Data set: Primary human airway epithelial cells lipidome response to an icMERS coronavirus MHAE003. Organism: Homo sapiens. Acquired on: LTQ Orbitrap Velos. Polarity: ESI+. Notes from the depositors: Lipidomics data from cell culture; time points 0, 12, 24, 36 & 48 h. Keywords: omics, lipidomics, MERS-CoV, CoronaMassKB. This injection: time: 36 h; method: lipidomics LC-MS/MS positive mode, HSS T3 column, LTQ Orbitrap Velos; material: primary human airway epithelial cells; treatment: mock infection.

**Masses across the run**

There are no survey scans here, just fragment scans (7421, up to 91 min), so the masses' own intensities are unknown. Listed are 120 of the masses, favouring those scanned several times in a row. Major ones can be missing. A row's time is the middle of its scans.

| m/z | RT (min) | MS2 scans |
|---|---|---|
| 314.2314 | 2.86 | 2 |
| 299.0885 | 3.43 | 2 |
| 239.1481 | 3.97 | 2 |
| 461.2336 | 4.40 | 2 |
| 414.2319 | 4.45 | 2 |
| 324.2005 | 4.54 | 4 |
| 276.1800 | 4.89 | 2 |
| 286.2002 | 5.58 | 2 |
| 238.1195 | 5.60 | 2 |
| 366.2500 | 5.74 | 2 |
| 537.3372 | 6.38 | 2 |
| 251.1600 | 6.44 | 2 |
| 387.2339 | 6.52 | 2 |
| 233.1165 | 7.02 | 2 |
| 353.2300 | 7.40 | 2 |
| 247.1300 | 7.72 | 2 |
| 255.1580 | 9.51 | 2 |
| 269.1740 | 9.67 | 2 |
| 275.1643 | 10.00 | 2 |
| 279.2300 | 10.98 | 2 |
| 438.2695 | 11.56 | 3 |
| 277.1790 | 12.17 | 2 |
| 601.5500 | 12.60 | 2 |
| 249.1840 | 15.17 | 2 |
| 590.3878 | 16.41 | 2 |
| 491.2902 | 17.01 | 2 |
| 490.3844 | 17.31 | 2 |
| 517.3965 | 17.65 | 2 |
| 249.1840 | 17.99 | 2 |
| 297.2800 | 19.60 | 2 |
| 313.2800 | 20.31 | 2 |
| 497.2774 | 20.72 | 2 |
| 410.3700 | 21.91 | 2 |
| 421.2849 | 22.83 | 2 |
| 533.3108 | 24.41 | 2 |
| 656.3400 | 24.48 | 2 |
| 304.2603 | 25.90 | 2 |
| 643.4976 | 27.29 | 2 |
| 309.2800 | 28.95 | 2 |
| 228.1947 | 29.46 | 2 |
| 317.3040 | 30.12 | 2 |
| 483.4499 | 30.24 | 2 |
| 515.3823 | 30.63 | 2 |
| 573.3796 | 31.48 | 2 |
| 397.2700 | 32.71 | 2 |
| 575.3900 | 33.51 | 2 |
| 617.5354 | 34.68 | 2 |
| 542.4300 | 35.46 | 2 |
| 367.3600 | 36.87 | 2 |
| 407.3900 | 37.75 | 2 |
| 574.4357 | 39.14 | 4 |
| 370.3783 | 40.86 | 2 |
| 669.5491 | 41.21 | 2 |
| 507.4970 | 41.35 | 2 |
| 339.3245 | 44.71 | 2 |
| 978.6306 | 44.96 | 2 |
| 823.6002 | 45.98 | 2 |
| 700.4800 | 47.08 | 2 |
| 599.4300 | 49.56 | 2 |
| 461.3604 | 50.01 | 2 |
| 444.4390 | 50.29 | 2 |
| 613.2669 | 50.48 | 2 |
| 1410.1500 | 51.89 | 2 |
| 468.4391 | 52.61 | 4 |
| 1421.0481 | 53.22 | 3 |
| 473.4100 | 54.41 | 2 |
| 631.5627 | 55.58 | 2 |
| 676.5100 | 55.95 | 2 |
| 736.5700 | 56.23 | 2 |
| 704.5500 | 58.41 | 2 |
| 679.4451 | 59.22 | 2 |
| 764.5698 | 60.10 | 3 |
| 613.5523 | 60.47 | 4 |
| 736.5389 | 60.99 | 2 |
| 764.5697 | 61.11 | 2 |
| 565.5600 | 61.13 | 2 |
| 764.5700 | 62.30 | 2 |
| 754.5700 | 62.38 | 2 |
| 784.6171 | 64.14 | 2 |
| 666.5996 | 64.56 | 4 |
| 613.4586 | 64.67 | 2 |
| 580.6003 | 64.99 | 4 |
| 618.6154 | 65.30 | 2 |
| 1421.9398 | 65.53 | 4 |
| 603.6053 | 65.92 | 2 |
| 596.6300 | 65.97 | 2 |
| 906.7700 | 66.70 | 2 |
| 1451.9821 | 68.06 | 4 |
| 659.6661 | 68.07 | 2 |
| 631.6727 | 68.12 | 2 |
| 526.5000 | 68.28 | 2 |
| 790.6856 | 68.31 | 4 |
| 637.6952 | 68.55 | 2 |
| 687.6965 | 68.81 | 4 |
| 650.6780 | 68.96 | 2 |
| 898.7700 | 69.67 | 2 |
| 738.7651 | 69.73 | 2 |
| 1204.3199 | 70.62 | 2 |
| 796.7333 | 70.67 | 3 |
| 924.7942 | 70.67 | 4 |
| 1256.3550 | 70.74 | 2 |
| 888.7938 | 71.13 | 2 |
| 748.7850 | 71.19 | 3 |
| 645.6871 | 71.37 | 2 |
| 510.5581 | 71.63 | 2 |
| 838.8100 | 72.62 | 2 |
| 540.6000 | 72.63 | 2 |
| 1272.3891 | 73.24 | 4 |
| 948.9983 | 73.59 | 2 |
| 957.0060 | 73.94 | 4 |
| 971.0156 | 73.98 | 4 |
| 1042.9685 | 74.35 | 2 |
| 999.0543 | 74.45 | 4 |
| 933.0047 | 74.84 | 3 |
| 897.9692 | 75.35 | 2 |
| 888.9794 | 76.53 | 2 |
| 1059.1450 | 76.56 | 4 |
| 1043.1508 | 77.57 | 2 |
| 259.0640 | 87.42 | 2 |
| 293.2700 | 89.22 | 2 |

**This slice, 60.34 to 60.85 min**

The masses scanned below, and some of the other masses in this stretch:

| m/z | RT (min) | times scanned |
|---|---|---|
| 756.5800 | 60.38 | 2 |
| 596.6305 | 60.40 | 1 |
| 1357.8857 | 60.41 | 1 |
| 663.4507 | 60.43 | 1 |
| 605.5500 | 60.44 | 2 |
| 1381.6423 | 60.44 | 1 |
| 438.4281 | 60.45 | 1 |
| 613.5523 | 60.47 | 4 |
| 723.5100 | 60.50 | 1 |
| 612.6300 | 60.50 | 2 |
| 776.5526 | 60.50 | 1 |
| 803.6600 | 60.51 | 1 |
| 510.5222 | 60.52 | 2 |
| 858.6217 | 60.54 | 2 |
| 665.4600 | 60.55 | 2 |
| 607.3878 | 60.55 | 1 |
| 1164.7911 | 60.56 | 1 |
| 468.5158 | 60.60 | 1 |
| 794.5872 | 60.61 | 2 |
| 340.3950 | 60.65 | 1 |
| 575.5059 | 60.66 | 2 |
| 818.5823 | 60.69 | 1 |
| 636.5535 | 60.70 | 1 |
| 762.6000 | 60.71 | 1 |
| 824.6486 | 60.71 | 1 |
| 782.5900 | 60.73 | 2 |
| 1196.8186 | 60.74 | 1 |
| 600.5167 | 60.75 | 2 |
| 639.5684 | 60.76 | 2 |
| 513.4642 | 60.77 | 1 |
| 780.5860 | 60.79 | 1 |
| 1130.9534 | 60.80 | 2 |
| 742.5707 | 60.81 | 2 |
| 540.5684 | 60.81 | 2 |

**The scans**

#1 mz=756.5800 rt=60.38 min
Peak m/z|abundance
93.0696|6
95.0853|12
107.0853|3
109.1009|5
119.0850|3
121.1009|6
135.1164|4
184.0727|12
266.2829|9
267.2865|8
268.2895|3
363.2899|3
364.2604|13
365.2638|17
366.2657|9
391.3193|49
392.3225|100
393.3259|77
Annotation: By mass alone: 121.1009 C9H13+, 95.0853 C7H11+, 93.0696 C7H9+. No formula scored well. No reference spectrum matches.

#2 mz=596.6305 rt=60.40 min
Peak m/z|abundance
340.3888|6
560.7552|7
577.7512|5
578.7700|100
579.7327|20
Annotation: Likely inorganic or metal-containing ion.

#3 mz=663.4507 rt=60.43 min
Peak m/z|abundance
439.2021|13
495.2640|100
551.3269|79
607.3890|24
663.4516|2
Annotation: Precursor loses C4H8 to 607.3890. Assigned product ions: 607.3890 C38H56O4P+, 551.3269 C34H48O4P+, 495.2640 C30H40O4P+, 439.2021 C26H32O4P+. Likely Tris(2,4-di-tert-butylphenyl)phosphate, CC(C)(C)c1ccc(OP(=O)(Oc2ccc(C(C)(C)C)cc2C(C)(C)C)Oc2ccc(C(C)(C)C)cc2C(C)(C)C)c(C(C)(C)C)c1 (C42H63O4P, [M+H]+).
Ranked candidates for C42H63O4P [M+H]+: Tris(2,4-di-tert-butylphenyl)phosphate, CC(C)(C)c1ccc(OP(=O)(Oc2ccc(C(C)(C)C)cc2C(C)(C)C)Oc2ccc(C(C)(C)C)cc2C(C)(C)C)c(C(C)(C)C)c1 0.80 | tris(3,5-ditert-butylphenyl) phosphate, CC(C)(C)c1cc(OP(=O)(Oc2cc(C(C)(C)C)cc(C(C)(C)C)c2)Oc2cc(C(C)(C)C)cc(C(C)(C)C)c2)cc(C(C)(C)C)c1 0.04 | something else 0.16

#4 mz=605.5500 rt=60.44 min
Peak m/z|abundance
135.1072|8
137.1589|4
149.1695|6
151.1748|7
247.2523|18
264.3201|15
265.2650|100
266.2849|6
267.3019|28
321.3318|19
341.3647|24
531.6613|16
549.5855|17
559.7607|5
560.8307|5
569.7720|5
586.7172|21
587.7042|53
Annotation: Composition C39H73O4+; not identified further. A better scan would help confirm this.

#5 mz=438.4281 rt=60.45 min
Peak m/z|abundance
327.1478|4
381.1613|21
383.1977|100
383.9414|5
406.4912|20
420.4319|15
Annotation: Best ion formula, uncertain: C28H56NO2+. A better scan would help confirm this. Much of the strong signal is not assigned to this ion.

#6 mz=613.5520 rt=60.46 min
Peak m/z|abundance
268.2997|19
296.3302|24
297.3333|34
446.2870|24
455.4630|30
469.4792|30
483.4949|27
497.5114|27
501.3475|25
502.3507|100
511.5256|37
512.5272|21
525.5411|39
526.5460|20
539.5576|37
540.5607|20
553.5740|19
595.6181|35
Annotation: No formula scored well. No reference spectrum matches.

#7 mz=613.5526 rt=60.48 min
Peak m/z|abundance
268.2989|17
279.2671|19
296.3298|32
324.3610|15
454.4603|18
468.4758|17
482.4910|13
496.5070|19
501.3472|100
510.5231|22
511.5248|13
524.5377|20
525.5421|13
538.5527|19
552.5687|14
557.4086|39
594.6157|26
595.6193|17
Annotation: No formula scored well. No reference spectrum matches.

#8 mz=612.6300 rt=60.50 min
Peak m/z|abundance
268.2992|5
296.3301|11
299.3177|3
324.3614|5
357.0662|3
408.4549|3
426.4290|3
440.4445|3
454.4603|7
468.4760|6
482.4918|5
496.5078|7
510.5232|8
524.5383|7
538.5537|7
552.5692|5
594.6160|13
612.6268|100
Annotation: Tentative formulas, best first: C39H82NO3+, score 0.62. If right, neutral C39H81NO3, [M+H]+. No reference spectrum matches.

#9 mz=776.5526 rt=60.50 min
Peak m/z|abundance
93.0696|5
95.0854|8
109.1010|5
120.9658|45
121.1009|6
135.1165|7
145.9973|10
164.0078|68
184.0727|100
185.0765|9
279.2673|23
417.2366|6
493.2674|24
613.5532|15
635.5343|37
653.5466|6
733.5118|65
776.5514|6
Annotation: Precursor loses C2H8NO4P to 635.5343. Fragments: 733.5118 C41H75NaO7P+, 493.2674 C25H43NaO6P+, 164.0078 C2H8NNaO4P+. Best ion formula, uncertain: C43H80NNaO7P+.

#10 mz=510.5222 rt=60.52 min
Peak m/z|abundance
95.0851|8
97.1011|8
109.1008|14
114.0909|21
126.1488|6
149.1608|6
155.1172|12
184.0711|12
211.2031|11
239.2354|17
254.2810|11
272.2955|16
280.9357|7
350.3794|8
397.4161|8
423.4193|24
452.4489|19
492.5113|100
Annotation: Precursor loses H2O to 492.5113. By mass alone: 109.1008 C8H13+, 97.1011 C7H13+, 95.0851 C7H11+. Tentative formulas, best first: C33H68NO2+, score 0.94. If right, neutral C33H67NO2, [M+H]+. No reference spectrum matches.

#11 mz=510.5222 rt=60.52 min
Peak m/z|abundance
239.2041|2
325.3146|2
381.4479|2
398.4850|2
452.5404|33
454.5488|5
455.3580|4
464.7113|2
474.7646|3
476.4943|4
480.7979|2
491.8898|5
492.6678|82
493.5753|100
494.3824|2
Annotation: Composition C33H68NO2+; not identified further. A better scan would help confirm this. Much of the strong signal is not assigned to this ion.

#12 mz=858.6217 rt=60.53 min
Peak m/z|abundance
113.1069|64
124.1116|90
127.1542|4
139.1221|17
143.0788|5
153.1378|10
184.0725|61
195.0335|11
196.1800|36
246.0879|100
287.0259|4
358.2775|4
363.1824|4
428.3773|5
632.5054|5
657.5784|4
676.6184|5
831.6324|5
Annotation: By mass alone: 153.1378 C9H17N2+, 139.1221 C8H15N2+, 124.1116 C8H14N+, 113.1069 C6H13N2+. No formula scored well. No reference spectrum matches.

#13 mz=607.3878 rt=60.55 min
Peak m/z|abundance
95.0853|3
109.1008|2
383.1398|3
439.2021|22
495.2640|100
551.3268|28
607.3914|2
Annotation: Precursor loses C4H8 to 551.3268. Assigned product ions: 551.3268 C34H48O4P+, 495.2640 C30H40O4P+, 439.2021 C26H32O4P+. Likely formula C38H55O4P ([M+H]+, ion C38H56O4P+).
Ranked candidates for C38H55O4P [M+H]+: CC(C)(C)c1ccc(OP(=O)(Oc2ccc(C(C)(C)C)cc2C(C)(C)C)Oc2ccc(C(C)(C)C)cc2C(C)(C)C)cc1 (in silico) 0.16 | (2-tert-butylphenyl) bis(2,4-ditert-butylphenyl) phosphate, CC(C)(C)c1ccc(OP(=O)(Oc2ccccc2C(C)(C)C)Oc2ccc(C(C)(C)C)cc2C(C)(C)C)c(C(C)(C)C)c1 0.04 | something else 0.80

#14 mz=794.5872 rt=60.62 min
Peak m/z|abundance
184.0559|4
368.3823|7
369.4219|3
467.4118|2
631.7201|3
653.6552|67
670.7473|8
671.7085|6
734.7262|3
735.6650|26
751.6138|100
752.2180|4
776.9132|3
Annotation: Best ion formula, uncertain: C42H85NO10P+.

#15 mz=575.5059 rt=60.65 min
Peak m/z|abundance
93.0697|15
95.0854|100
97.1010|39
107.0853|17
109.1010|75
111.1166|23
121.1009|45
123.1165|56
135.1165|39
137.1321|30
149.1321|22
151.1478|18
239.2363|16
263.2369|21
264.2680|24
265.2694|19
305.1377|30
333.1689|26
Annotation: By mass alone: 123.1165 C9H15+, 121.1009 C9H13+, 109.1010 C8H13+, 97.1010 C7H13+, 95.0854 C7H11+. No formula scored well. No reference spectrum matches.

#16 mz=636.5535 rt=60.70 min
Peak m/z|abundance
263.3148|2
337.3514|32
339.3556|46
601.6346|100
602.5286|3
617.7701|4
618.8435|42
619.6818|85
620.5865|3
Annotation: Likely inorganic or metal-containing ion.

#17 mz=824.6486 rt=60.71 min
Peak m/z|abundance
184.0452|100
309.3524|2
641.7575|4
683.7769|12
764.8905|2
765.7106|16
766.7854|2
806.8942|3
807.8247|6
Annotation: Best ion formula, uncertain: C48H91NO7P+. A better scan would help confirm this.

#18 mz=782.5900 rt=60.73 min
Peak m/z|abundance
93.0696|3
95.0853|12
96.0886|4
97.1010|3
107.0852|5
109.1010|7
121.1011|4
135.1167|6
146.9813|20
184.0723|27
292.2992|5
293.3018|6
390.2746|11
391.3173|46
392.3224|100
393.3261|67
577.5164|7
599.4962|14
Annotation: By mass alone: 135.1167 C10H15+, 109.1010 C8H13+, 95.0853 C7H11+. No formula scored well. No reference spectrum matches.

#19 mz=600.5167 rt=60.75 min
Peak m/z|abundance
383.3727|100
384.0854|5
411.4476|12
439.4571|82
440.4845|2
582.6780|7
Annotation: Composition C35H70NO6+; not identified further. A better scan would help confirm this.

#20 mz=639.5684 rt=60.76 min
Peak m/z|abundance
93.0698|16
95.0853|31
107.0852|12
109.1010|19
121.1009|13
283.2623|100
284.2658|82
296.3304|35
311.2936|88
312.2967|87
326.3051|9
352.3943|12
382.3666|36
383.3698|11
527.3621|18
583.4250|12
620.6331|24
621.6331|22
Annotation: By mass alone: 121.1009 C9H13+, 109.1010 C8H13+, 107.0852 C8H11+, 95.0853 C7H11+, 93.0698 C7H9+. No formula scored well. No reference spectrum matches.

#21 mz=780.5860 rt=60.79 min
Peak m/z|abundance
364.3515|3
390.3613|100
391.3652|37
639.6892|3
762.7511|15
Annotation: A weak lead: PE 40:3, C45H84NO8P, [M+H-H2O]+. A better scan would help confirm this.

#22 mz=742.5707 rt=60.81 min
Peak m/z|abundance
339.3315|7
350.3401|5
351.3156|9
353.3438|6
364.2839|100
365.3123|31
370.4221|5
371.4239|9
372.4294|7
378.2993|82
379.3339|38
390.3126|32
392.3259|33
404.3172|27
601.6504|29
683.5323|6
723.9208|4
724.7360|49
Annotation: Peaks explained: 683.5323 C40H76O6P+, 404.3172 C25H42NO3+, 392.3259 C21H47NO3P+, 378.2993 C23H40NO3+, 364.2839 C22H38NO3+, 350.3401 C23H44NO+. Best ion formula, uncertain: C42H81NO7P+.

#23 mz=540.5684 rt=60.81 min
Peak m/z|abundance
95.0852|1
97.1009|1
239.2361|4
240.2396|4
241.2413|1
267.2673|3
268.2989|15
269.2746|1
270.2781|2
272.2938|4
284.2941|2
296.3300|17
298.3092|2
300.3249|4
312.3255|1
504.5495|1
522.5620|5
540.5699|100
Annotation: Assigned ions: 522.5620 C35H72NO+, 296.3300 C20H42N+, 268.2989 C18H38N+. Likely formula C35H73NO2 ([M+H]+, ion C35H74NO2+).

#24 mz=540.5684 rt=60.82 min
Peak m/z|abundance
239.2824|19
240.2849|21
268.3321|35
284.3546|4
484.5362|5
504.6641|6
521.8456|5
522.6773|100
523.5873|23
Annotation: Best ion formula, uncertain: C35H74NO2+. A better scan would help confirm this.

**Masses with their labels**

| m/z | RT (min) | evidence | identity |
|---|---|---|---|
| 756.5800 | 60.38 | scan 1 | unlabelled |
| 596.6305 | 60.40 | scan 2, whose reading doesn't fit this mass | unlabelled |
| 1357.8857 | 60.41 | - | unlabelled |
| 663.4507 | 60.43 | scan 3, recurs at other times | likely Tris(2,4-di-tert-butylphenyl)phosphate, C42H63O4P [M+H]+, usually a lab contaminant (perhaps background, or a peak's tail) |
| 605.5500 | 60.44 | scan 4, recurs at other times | probably C39H73O4+ (perhaps background, or a peak's tail) |
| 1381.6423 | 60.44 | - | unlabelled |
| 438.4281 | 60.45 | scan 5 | tentatively C28H56NO2+ (the spectrum may be mixed) |
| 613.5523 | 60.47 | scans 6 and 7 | unlabelled |
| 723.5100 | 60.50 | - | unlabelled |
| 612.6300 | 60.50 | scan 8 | unlabelled |
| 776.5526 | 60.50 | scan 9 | tentatively C43H80NNaO7P+ |
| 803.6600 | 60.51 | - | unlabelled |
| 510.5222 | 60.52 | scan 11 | probably C33H68NO2+ (the spectrum may be mixed) |
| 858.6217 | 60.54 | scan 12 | unlabelled |
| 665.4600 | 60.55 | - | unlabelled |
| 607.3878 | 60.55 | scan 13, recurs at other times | probably C38H55O4P [M+H]+ (perhaps background, or a peak's tail) |
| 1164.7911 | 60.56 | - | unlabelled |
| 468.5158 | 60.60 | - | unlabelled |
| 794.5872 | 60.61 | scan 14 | tentatively C42H85NO10P+ |
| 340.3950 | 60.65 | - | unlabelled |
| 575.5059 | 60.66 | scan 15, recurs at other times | unlabelled (perhaps background, or a peak's tail) |
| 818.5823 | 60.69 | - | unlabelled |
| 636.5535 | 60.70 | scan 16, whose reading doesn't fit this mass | unlabelled |
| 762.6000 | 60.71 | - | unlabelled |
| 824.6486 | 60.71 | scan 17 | tentatively C48H91NO7P+ |
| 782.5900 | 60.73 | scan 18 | unlabelled |
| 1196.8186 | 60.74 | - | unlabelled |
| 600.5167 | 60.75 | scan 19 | probably C35H70NO6+ |
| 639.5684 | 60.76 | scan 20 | unlabelled |
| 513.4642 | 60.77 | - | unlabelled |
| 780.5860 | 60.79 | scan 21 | tentatively PE 40:3, C45H84NO8P [M+H-H2O]+ |
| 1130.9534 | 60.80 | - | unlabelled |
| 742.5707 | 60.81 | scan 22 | tentatively C42H81NO7P+ |
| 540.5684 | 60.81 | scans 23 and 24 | probably C35H73NO2 [M+H]+ |